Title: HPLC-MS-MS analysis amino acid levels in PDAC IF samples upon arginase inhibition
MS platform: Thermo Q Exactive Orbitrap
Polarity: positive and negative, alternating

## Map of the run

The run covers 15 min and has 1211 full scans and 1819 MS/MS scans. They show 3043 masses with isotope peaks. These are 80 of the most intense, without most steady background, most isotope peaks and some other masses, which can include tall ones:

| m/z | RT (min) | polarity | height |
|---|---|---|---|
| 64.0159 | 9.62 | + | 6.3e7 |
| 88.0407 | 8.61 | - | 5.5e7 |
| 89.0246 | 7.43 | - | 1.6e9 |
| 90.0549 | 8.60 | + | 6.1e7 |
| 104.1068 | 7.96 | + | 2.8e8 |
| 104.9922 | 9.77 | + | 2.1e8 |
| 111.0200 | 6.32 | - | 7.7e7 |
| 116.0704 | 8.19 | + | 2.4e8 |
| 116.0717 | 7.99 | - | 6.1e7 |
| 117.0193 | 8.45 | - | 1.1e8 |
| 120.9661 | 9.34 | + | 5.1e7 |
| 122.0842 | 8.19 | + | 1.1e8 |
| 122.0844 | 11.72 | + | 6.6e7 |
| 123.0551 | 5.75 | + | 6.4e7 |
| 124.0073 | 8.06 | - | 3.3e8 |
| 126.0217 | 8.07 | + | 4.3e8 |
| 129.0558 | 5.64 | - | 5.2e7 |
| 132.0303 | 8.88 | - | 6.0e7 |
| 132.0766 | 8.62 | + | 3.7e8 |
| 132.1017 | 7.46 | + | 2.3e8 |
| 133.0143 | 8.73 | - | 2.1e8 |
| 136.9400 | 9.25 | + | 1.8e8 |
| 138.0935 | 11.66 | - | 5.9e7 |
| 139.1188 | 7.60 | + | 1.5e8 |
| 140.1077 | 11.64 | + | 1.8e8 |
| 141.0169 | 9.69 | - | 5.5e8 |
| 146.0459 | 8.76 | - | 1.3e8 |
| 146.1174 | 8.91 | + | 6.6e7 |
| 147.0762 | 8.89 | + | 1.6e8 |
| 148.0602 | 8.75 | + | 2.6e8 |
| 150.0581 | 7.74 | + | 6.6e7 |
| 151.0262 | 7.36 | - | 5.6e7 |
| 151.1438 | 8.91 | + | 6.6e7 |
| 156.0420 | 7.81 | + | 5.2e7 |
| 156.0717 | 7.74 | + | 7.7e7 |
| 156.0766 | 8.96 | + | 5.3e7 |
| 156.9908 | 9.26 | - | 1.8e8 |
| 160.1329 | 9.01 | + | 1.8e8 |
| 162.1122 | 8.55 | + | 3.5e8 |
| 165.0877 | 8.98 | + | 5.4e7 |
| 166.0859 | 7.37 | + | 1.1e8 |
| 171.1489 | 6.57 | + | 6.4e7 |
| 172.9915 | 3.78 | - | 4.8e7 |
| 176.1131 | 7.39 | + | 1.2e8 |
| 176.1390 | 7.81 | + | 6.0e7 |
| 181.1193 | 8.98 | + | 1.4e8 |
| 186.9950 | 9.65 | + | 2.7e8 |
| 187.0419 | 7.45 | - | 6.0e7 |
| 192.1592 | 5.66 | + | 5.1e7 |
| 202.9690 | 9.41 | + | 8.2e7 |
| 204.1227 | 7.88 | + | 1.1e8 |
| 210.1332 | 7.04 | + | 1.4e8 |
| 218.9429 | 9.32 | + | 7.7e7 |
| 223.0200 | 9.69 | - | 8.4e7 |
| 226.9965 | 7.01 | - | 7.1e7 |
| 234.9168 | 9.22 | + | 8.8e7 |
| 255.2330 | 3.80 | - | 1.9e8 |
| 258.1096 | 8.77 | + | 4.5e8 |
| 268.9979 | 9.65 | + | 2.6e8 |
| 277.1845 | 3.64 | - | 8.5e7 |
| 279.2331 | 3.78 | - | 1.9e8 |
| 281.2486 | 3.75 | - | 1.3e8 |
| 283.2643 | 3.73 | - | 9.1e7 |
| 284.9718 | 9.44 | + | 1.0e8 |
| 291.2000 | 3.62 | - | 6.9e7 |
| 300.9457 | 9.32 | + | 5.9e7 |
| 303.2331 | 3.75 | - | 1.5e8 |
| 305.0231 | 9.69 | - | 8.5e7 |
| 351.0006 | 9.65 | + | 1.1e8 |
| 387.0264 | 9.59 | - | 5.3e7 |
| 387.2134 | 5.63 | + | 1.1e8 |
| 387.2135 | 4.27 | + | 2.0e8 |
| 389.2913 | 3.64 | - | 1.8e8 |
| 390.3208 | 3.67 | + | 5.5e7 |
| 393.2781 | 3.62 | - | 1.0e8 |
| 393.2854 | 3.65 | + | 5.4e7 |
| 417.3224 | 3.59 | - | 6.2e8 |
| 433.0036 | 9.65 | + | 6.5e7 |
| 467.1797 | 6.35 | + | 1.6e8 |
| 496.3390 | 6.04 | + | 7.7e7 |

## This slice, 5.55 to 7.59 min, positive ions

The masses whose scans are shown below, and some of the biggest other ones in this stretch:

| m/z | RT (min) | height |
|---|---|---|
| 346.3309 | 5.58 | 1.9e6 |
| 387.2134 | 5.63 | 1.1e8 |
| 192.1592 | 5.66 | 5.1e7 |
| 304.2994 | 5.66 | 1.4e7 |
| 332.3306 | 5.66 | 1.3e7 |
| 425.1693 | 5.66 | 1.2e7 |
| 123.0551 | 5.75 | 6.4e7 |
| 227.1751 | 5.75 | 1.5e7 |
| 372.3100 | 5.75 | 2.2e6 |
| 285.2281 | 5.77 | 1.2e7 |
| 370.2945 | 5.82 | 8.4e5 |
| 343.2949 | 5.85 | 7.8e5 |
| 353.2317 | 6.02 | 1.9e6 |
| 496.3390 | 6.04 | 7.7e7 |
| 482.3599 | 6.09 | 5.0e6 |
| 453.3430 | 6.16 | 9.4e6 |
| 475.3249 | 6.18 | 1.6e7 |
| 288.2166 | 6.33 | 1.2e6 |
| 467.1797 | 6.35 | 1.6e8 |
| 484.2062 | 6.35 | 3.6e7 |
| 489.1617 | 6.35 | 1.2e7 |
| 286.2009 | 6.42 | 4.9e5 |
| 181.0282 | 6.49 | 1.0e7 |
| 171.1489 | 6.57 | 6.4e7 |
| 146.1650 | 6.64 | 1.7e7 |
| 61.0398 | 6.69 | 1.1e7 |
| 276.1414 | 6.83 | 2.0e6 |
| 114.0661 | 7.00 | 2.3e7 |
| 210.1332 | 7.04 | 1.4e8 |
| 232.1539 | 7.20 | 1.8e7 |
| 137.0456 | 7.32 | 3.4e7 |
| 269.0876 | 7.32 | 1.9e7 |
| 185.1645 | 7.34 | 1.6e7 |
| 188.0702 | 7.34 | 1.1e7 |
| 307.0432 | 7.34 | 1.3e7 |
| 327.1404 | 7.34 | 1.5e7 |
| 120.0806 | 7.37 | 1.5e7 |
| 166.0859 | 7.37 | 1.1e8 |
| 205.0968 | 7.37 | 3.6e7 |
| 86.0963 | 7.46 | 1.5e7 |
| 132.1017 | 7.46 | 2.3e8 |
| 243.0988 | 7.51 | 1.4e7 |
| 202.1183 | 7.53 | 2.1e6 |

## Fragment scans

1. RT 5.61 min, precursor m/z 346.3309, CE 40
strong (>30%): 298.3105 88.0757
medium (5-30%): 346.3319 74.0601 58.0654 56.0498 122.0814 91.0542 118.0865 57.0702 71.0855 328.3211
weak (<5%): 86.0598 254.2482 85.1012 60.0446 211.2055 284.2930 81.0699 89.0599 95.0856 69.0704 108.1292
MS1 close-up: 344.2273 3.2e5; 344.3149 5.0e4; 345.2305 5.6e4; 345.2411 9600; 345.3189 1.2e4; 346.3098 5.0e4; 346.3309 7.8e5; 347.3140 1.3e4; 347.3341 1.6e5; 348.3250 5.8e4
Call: Ion formula C20H44NO3+; adduct and structure open. Class: Organonitrogen compounds.
Peak assignments:
  346.3319 precursor
  328.3211 C20H42NO2+ loss of H2O
  298.3105 C19H40NO+ loss of CH4O2
  122.0814 C4H12NO3+
  118.0865 C5H12NO2+
  91.0542 C7H7+
  88.0757 C4H10NO+
  86.0598 C4H8NO+
  74.0601 C3H8NO+
  71.0855 C5H11+
  58.0654 C3H8N+
  57.0702 C4H9+
  56.0498 C3H6N+

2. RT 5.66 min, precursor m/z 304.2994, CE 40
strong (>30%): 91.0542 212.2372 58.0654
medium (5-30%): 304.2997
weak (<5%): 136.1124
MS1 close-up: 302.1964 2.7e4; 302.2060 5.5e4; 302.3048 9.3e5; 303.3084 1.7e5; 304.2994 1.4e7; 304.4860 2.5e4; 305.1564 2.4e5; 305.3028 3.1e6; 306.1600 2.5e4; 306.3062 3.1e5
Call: [M]+ of C21H38N: Benzododecinium, CCCCCCCCCCCC[N+](C)(C)Cc1ccccc1, or an isomer much like it. Class: Benzene and substituted derivatives.
Chance of each structure for C21H38N [M]+:
  Benzododecinium, CCCCCCCCCCCC[N+](C)(C)Cc1ccccc1, p=0.48
  other, p=0.52
Peak assignments:
  304.2997 precursor
  212.2372 C14H30N+ loss of C7H8
  91.0542 C7H7+
  58.0654 C3H8N+

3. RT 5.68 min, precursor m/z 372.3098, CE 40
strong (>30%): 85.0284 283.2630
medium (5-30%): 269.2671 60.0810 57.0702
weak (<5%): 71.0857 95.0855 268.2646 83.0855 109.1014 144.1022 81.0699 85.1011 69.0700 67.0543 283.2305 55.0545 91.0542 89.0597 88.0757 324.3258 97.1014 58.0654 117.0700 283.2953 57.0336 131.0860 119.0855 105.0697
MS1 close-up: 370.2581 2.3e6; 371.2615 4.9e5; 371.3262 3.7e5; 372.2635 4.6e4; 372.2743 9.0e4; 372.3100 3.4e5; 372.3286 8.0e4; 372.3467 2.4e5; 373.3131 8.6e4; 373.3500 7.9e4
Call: Tentative: CAR 14:0 (C21H41NO4, [M+H]+). Belongs to acylcarnitine.
Peak assignments:
  144.1022 C7H14NO2+
  109.1014 C8H13+
  95.0855 C7H11+
  85.0284 C4H5O2+
  81.0699 C6H9+
  71.0857 C5H11+
  60.0810 C3H10N+
  58.0654 C3H8N+
  57.0702 C4H9+
  57.0336 C3H5O+

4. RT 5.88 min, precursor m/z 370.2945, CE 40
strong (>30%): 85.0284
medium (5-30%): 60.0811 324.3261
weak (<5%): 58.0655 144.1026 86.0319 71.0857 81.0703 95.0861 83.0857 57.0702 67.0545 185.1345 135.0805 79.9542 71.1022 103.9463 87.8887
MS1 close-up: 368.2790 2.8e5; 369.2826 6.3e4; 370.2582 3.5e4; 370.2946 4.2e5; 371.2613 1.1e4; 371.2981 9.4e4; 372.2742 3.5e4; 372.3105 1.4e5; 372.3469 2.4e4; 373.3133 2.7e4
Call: Ion formula C21H40NO4+; adduct and structure open. Class: Fatty Acyls.
Peak assignments:
  85.0284 C4H5O2+
  60.0811 C3H10N+

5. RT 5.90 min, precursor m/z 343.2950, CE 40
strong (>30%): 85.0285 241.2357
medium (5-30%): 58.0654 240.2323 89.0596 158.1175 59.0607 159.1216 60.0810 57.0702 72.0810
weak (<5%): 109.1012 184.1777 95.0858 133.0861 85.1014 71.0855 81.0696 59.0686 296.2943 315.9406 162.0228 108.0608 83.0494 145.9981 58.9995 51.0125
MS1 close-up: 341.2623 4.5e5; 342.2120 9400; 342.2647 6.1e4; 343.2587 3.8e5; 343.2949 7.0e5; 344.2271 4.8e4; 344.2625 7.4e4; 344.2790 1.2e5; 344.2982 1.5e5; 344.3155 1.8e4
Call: Ion formula C19H39N2O3+; adduct and structure open.
Chance of each structure:
  CCCCCCCCCCCC(=O)NC(CC(=O)O)C[N+](C)(C)C as [M]+ (in silico), p=0.15
  Lauramidopropyl betaine, CCCCCCCCCCCC(=O)NCCC[N+](C)(C)CC(=O)[O-] as [M+H]+, p=0.07
  other, p=0.78
Peak assignments:
  240.2323 C15H30NO+
  158.1175 C8H16NO2+
  109.1012 C8H13+
  85.0285 C4H5O2+
  72.0810 C4H10N+
  60.0810 C3H10N+
  59.0607 C2H7N2+
  58.0654 C3H8N+
  57.0702 C4H9+

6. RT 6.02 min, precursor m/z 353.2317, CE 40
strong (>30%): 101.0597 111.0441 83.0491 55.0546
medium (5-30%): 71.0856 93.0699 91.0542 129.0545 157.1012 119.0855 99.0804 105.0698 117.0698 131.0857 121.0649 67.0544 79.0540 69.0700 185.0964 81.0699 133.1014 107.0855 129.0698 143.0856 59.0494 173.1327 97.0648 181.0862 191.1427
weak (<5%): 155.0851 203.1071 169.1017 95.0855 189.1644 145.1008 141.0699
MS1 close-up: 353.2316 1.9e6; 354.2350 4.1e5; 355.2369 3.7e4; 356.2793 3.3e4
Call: Ion formula C20H33O5+; adduct and structure open.
Peak assignments:
  191.1427 C13H19O+
  189.1644 C14H21+
  185.0964 C13H13O+
  181.0862 C10H13O3+
  173.1327 C13H17+
  169.1017 C13H13+
  157.1012 C12H13+
  155.0851 C12H11+
  143.0856 C11H11+
  133.1014 C10H13+
  131.0857 C10H11+
  129.0698 C10H9+
  129.0545 C6H9O3+
  121.0649 C8H9O+
  119.0855 C9H11+
  117.0698 C9H9+
  111.0441 C6H7O2+
  107.0855 C8H11+
  105.0698 C8H9+
  101.0597 C5H9O2+
  99.0804 C6H11O+
  97.0648 C6H9O+
  95.0855 C7H11+
  93.0699 C7H9+
  91.0542 C7H7+
  83.0491 C5H7O+
  81.0699 C6H9+
  79.0540 C6H7+
  71.0856 C5H11+
  69.0700 C5H9+
  67.0544 C5H7+
  59.0494 C3H7O+
  55.0546 C4H7+

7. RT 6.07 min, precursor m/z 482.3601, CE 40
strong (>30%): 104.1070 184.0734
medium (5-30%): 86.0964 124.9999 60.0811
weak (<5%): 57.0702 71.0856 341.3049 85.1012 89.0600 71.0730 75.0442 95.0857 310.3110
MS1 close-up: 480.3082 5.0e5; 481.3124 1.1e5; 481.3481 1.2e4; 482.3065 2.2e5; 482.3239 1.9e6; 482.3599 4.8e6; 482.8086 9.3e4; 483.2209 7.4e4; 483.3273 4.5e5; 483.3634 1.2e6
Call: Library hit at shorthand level: LPC O-16:0 | C24H52NO6P | [M+H]+. Class: ether lysophosphatidylcholine.
Peak assignments:
  184.0734 C5H15NO4P+
  124.9999 C2H6O4P+
  104.1070 C5H14NO+
  86.0964 C5H12N+
  85.1012 C6H13+
  75.0442 C3H7O2+
  71.0856 C5H11+
  60.0811 C3H10N+
  57.0702 C4H9+

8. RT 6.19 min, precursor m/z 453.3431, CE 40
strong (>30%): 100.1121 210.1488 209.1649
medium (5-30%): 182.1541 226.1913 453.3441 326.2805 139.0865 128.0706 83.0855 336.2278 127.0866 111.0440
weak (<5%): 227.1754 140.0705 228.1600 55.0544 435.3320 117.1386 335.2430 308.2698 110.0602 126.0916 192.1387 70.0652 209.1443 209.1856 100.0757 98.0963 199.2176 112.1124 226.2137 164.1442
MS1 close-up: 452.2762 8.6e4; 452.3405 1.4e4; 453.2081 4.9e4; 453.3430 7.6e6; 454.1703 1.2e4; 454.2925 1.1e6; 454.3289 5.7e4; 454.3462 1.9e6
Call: Ion formula C24H45N4O4+; adduct and structure open. Class: Lactams.
Peak assignments:
  453.3441 precursor
  435.3320 C24H43N4O3+ loss of H2O
  336.2278 C18H30N3O3+
  326.2805 C18H36N3O2+
  228.1600 C12H22NO3+
  227.1754 C12H23N2O2+
  226.1913 C12H24N3O+
  210.1488 C12H20NO2+
  209.1649 C12H21N2O+
  182.1541 C11H20NO+
  140.0705 C7H10NO2+
  139.0865 C7H11N2O+
  128.0706 C6H10NO2+
  127.0866 C6H11N2O+
  111.0440 C6H7O2+
  100.1121 C6H14N+
  83.0855 C6H11+
  55.0544 C4H7+

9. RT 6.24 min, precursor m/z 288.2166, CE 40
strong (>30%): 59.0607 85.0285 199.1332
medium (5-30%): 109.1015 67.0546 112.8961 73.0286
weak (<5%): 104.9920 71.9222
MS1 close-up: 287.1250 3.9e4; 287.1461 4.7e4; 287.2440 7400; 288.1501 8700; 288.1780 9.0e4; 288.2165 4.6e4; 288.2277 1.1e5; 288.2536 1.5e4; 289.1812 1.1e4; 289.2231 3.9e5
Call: Tentative composition C15H30NO4+. The spectrum may be mixed.

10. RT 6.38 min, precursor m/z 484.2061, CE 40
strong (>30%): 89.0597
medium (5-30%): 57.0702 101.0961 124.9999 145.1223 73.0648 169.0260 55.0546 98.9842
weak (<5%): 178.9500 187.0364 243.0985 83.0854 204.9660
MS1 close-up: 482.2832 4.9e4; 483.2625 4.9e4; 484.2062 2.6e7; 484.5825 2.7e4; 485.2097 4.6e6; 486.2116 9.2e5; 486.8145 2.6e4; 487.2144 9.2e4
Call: C16H40NO11P2+; most likely C16H36O11P2 as [M+NH4]+. No structure assigned. Class: Organic phosphoric acids and derivatives.
Chance of each structure for C16H36O11P2 [M+NH4]+:
  CCCCOCCOCCOP(=O)(O)OP(=O)(O)OCCOCCOCCCC (in silico), p=0.21
  other, p=0.79
Peak assignments:
  187.0364 C4H12O6P+
  169.0260 C4H10O5P+
  145.1223 C8H17O2+
  124.9999 C2H6O4P+
  101.0961 C6H13O+
  98.9842 H4O4P+
  89.0597 C4H9O2+
  73.0648 C4H9O+
  57.0702 C4H9+
  55.0546 C4H7+

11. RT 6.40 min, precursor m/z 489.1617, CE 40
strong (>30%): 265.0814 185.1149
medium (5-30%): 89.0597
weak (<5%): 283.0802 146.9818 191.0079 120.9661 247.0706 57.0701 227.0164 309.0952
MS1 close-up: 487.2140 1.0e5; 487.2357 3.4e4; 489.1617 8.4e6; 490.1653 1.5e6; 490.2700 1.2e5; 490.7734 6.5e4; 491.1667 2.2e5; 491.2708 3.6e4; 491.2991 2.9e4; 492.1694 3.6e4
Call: Comes out with scan 10, and together they fit one molecule, C16H36O11P2, as [M+NH4]+ there and [M+Na]+ here. So this ion is probably C16H36NaO11P2+.
Chance of each structure for C16H36O11P2 [M+Na]+:
  CCCCOCCOCCOP(=O)(O)OP(=O)(O)OCCOCCOCCCC (in silico), p=0.21
  other, p=0.79
Peak assignments:
  265.0814 C8H19NaO6P+
  185.1149 C8H18NaO3+
  89.0597 C4H9O2+

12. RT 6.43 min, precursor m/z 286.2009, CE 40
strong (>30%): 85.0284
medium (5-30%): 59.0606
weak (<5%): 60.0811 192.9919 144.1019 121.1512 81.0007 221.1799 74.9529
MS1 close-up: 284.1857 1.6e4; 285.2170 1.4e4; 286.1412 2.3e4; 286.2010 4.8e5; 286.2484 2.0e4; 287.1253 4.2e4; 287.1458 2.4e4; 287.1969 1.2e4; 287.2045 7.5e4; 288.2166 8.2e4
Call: Ion formula C15H28NO4+; adduct and structure open. Class: Fatty Acyls.
Peak assignments:
  85.0284 C4H5O2+
  60.0811 C3H10N+

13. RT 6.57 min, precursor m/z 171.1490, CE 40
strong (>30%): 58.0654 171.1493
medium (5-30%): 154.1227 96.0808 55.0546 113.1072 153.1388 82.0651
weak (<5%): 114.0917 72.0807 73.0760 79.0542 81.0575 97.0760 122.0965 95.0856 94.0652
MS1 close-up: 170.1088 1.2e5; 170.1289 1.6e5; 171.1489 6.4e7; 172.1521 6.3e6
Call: C9H19N2O+; most likely C9H18N2O as [M+H]+. No structure assigned.
Chance of each structure for C9H18N2O [M+H]+:
  CC1(C)CC(=NO)CC(C)(C)N1, p=0.38
  other, p=0.62
Peak assignments:
  171.1493 precursor
  154.1227 C9H16NO+ loss of NH3
  153.1388 C9H17N2+ loss of H2O
  114.0917 C6H12NO+ loss of C3H7N
  113.1072 C6H13N2+ loss of C3H6O
  96.0808 C6H10N+ loss of C3H9NO
  82.0651 C5H8N+ loss of C4H11NO
  72.0807 C4H10N+ loss of C5H9NO
  58.0654 C3H8N+
  55.0546 C4H7+

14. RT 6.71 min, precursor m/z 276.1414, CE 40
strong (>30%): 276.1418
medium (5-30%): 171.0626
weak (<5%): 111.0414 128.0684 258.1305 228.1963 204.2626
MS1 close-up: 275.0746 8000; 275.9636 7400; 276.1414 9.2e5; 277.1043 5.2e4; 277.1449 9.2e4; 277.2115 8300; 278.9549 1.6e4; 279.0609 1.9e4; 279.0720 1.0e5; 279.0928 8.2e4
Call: Ion formula C10H23NNaO6+; adduct and structure open.
Peak assignments:
  276.1418 precursor
  258.1305 C10H21NNaO5+ loss of H2O
  171.0626 C6H12NaO4+
  128.0684 C4H11NNaO2+
  111.0414 C4H8NaO2+

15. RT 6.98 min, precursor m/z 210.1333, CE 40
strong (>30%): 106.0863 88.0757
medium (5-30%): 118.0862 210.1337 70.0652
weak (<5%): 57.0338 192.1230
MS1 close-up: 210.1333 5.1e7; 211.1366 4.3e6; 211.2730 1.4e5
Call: [M+H]+ of C8H19NO5, probably bis-tris, OCCN(CCO)C(CO)(CO)CO. Class: Organonitrogen compounds.
Chance of each structure for C8H19NO5 [M+H]+:
  bis-tris, OCCN(CCO)C(CO)(CO)CO, p=0.87
  other, p=0.13
Peak assignments:
  210.1337 precursor
  118.0862 C5H12NO2+ loss of C3H8O3
  106.0863 C4H12NO2+ (*N(CCO)CCO)
  88.0757 C4H10NO+
  70.0652 C4H8N+
  57.0338 C3H5O+

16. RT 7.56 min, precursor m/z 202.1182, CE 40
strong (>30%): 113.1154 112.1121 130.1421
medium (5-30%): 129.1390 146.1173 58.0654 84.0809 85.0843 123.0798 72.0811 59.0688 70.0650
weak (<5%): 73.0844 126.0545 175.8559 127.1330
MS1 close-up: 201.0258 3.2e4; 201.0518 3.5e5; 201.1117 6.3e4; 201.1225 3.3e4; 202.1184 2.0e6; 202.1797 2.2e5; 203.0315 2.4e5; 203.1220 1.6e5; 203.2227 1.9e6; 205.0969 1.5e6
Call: By mass alone: 146.1173 C7H16NO2+, 112.1121 C7H14N+, 84.0809 C5H10N+, 72.0811 C4H10N+, 70.0650 C4H8N+, 58.0654 C3H8N+. No formula scored well. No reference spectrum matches.

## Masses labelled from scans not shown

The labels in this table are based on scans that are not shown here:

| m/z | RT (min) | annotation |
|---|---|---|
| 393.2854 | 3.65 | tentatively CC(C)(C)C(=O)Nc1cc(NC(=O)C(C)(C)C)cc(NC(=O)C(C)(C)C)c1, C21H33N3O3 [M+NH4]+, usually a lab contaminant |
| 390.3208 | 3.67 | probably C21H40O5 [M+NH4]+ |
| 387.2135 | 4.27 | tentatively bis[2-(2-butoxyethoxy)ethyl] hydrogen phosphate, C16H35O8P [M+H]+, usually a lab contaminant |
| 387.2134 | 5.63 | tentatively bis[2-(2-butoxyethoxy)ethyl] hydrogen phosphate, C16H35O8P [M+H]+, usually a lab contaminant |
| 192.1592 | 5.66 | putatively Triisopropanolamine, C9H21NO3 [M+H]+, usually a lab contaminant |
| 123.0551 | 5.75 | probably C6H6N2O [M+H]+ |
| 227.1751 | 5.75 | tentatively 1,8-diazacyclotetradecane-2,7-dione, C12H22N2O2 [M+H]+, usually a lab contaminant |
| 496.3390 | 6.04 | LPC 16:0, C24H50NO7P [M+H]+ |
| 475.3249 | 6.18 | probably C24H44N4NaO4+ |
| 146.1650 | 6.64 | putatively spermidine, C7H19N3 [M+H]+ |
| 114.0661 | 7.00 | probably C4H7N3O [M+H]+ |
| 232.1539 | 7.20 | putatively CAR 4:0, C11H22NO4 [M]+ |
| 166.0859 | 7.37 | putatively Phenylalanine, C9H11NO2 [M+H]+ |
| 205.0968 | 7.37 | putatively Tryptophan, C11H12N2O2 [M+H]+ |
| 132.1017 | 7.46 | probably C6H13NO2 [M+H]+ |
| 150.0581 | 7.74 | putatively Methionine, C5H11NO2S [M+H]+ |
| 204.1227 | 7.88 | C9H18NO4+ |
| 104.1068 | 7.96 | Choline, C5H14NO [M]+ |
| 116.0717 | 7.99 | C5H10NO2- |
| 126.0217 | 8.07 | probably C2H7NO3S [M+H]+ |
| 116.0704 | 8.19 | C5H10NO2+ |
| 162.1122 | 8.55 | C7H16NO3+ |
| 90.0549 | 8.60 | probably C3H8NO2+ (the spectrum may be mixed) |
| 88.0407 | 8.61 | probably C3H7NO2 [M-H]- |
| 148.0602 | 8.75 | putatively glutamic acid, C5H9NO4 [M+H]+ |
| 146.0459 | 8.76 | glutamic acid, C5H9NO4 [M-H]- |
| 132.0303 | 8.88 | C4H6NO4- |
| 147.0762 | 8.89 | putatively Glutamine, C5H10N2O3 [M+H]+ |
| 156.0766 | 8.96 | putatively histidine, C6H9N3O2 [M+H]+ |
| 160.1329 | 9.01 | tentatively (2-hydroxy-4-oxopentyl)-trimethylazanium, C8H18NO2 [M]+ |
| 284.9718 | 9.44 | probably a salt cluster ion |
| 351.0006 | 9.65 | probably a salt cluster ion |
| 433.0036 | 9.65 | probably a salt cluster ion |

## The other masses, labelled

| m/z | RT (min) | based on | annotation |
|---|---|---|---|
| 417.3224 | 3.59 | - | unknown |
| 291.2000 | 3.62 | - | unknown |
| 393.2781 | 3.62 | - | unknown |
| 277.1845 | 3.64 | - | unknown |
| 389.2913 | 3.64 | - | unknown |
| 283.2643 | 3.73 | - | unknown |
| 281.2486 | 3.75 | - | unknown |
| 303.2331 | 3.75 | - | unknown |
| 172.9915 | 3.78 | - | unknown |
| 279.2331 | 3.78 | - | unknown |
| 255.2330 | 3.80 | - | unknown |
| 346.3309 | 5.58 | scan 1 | C20H44NO3+ |
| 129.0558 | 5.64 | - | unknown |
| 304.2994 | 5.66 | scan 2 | Benzododecinium or an isomer, C21H38N [M]+, usually a lab contaminant |
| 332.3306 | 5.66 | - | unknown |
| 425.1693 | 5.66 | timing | probably [M+K]+ of the molecule that gives 387.2134 (C16H35O8P), usually a lab contaminant |
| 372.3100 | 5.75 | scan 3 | tentatively CAR 14:0 or an isomer, C21H41NO4 [M+H]+ |
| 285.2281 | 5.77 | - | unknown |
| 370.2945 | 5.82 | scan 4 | C21H40NO4+ |
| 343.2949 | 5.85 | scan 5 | C19H39N2O3+ |
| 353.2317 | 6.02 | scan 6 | C20H33O5+ |
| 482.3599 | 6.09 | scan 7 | putatively LPC O-16:0, C24H52NO6P [M+H]+ |
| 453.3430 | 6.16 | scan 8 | C24H45N4O4+ |
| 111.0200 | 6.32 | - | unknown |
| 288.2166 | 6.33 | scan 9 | tentatively C15H30NO4+ (the spectrum may be mixed) |
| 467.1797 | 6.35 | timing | probably [M+H]+ of the molecule that gives 484.2062 (C16H36O11P2) |
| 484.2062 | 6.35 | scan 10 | probably C16H36O11P2 [M+NH4]+ |
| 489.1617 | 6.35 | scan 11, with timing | probably [M+Na]+ of the molecule that gives 484.2062 (C16H36O11P2) |
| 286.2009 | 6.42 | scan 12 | C15H28NO4+ |
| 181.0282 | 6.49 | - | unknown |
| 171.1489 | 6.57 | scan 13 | probably C9H18N2O [M+H]+ |
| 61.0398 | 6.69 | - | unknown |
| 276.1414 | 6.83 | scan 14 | C10H23NNaO6+ |
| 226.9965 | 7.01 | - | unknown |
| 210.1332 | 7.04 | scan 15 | likely bis-tris, C8H19NO5 [M+H]+, usually a lab contaminant |
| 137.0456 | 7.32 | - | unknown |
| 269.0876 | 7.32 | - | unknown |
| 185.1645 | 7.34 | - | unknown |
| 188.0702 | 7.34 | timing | probably [M+H-NH3]+ of the molecule that gives 205.0968 (putatively Tryptophan) |
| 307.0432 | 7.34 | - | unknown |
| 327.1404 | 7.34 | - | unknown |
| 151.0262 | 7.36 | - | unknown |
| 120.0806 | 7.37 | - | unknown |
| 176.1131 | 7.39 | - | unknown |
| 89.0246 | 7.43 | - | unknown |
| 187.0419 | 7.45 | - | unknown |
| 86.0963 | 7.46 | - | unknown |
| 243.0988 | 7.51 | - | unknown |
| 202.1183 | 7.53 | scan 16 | unknown |
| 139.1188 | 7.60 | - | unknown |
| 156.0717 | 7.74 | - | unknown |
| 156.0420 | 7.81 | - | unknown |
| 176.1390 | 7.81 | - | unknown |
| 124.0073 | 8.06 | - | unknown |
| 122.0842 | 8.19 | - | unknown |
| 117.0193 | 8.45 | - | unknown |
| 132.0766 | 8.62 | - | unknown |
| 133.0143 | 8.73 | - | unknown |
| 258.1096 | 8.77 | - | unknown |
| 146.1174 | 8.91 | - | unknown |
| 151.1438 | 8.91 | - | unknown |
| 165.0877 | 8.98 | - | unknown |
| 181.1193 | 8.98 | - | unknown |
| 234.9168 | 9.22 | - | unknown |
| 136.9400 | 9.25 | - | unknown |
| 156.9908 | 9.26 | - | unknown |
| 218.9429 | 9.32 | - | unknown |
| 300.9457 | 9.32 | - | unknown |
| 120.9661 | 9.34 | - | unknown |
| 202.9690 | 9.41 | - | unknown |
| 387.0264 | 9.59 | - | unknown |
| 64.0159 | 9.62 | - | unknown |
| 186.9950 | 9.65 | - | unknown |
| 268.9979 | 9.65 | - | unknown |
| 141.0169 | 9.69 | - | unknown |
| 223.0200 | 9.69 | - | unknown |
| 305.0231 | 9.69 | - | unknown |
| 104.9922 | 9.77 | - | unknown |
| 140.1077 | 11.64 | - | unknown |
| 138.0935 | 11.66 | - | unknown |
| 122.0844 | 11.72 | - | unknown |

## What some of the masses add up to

- At 5.63 min, 2 masses probably come from one molecule, tentatively bis[2-(2-butoxyethoxy)ethyl] hydrogen phosphate (C16H35O8P), usually a lab contaminant: 387.2134 [M+H]+ and 425.1693 [M+K]+.
- At 6.35 min, 3 masses probably come from one molecule, C16H36O11P2: 484.2062 [M+NH4]+, 467.1797 [M+H]+ and 489.1617 [M+Na]+.
- At 7.37 min, 2 masses probably come from one molecule, putatively Tryptophan (C11H12N2O2): 205.0968 [M+H]+ and 188.0702 [M+H-NH3]+.